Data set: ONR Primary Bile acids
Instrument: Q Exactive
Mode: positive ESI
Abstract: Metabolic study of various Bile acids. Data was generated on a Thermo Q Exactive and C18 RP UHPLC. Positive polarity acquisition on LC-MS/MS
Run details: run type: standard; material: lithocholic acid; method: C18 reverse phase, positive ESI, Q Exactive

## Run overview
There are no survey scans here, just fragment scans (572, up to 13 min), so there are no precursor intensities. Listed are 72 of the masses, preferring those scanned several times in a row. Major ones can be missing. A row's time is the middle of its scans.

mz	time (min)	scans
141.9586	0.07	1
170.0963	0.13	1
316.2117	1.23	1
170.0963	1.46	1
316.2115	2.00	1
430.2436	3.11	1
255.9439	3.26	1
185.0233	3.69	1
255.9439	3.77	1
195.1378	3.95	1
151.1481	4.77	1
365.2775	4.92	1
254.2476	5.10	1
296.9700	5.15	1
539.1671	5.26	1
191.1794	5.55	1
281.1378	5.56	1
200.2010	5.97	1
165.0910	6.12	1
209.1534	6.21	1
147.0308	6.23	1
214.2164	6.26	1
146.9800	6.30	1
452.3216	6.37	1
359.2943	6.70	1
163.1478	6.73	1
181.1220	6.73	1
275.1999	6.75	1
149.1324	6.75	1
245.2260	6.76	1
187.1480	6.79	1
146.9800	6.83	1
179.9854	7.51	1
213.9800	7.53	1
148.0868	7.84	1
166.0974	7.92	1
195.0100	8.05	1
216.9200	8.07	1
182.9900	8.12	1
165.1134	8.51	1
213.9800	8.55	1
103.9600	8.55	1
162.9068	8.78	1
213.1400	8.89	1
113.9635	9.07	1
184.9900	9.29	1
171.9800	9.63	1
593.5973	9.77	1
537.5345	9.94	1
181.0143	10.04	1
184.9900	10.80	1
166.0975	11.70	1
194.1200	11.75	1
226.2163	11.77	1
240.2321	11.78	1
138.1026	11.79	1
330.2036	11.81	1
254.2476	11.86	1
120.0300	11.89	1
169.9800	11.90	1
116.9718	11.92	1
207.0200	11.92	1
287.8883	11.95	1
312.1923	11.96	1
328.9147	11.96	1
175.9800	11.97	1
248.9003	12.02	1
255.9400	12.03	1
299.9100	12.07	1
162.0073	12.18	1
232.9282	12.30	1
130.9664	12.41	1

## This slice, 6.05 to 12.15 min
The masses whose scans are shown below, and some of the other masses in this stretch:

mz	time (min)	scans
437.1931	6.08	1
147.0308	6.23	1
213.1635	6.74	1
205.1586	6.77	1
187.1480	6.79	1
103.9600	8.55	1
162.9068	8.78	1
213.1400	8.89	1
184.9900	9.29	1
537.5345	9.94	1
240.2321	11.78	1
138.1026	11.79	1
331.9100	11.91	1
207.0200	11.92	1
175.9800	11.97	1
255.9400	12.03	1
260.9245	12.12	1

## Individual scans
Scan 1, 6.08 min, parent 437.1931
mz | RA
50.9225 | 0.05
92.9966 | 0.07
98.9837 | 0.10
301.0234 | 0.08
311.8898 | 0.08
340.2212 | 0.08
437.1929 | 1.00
Best ion formula, uncertain: C24H30NaO6+.

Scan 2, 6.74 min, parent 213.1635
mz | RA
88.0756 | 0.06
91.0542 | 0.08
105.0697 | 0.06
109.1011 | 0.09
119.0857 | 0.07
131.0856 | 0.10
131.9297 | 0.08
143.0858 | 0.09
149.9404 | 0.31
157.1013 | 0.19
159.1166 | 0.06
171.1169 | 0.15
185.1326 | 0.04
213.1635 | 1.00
Best ion formula, uncertain: C16H21+. (p = 0.64).
Annotated peaks:
  213.1635 C16H21+ precursor
  185.1326 C14H17+ (C2H4 lost)
  171.1169 C13H15+ (C3H6 lost)
  159.1166 C12H15+ (C4H6 lost)
  157.1013 C12H13+ (C4H8 lost)
  143.0858 C11H11+ (C5H10 lost)
  131.0856 C10H11+ (C6H10 lost)
  119.0857 C9H11+ (C7H10 lost)
  109.1011 C8H13+
  105.0697 C8H9+
  91.0542 C7H7+

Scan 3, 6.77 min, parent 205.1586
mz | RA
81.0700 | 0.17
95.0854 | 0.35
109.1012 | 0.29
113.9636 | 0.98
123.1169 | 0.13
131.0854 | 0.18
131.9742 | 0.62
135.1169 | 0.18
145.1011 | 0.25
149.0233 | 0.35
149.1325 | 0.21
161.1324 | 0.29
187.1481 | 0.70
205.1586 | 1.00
Ion formula C14H21O+; adduct and structure open. (p = 0.99).
Annotated peaks:
  205.1586 C14H21O+ precursor
  187.1481 C14H19+ (H2O lost)
  161.1324 C12H17+ (C2H4O lost)
  149.1325 C11H17+ (C3H4O lost)
  145.1011 C11H13+ (C3H8O lost)
  135.1169 C10H15+ (C4H6O lost)
  131.0854 C10H11+ (C4H10O lost)
  123.1169 C9H15+ (C5H6O lost)
  109.1012 C8H13+ (C6H8O lost)
  95.0854 C7H11+
  81.0700 C6H9+

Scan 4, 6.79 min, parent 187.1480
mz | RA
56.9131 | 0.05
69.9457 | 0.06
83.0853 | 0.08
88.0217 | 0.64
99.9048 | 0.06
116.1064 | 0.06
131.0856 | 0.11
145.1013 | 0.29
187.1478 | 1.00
Ion formula C14H19+; adduct and structure open. This scan alone may not settle the call.

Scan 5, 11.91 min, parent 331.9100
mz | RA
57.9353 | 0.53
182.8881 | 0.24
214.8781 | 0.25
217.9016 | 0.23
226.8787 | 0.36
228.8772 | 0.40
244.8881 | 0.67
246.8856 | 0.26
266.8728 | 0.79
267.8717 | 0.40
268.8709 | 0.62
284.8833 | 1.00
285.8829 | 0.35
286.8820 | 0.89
Reads as inorganic or metal-containing ion. (p = 0.80)

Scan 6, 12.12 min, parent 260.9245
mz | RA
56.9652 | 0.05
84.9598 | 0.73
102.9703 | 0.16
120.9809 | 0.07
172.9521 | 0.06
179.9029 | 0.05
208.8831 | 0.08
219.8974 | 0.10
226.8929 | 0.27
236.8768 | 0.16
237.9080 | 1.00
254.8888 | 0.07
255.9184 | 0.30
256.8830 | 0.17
Reads as inorganic or metal-containing ion. (p = 0.80)

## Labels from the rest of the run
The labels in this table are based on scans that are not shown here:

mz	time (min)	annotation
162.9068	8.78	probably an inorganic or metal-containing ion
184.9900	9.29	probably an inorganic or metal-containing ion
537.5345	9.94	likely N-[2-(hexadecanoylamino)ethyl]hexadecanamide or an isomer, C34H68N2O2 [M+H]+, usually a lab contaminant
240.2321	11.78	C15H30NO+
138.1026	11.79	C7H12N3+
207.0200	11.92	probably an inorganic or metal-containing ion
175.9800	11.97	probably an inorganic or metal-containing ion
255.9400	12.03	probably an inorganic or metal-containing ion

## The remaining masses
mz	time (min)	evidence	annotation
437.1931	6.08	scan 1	tentatively C24H30NaO6+
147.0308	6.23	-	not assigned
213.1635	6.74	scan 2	tentatively C16H21+
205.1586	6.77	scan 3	C14H21O+
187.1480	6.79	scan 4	probably C14H19+
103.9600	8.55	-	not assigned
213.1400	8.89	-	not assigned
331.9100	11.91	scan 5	probably an inorganic or metal-containing ion
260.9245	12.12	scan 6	probably an inorganic or metal-containing ion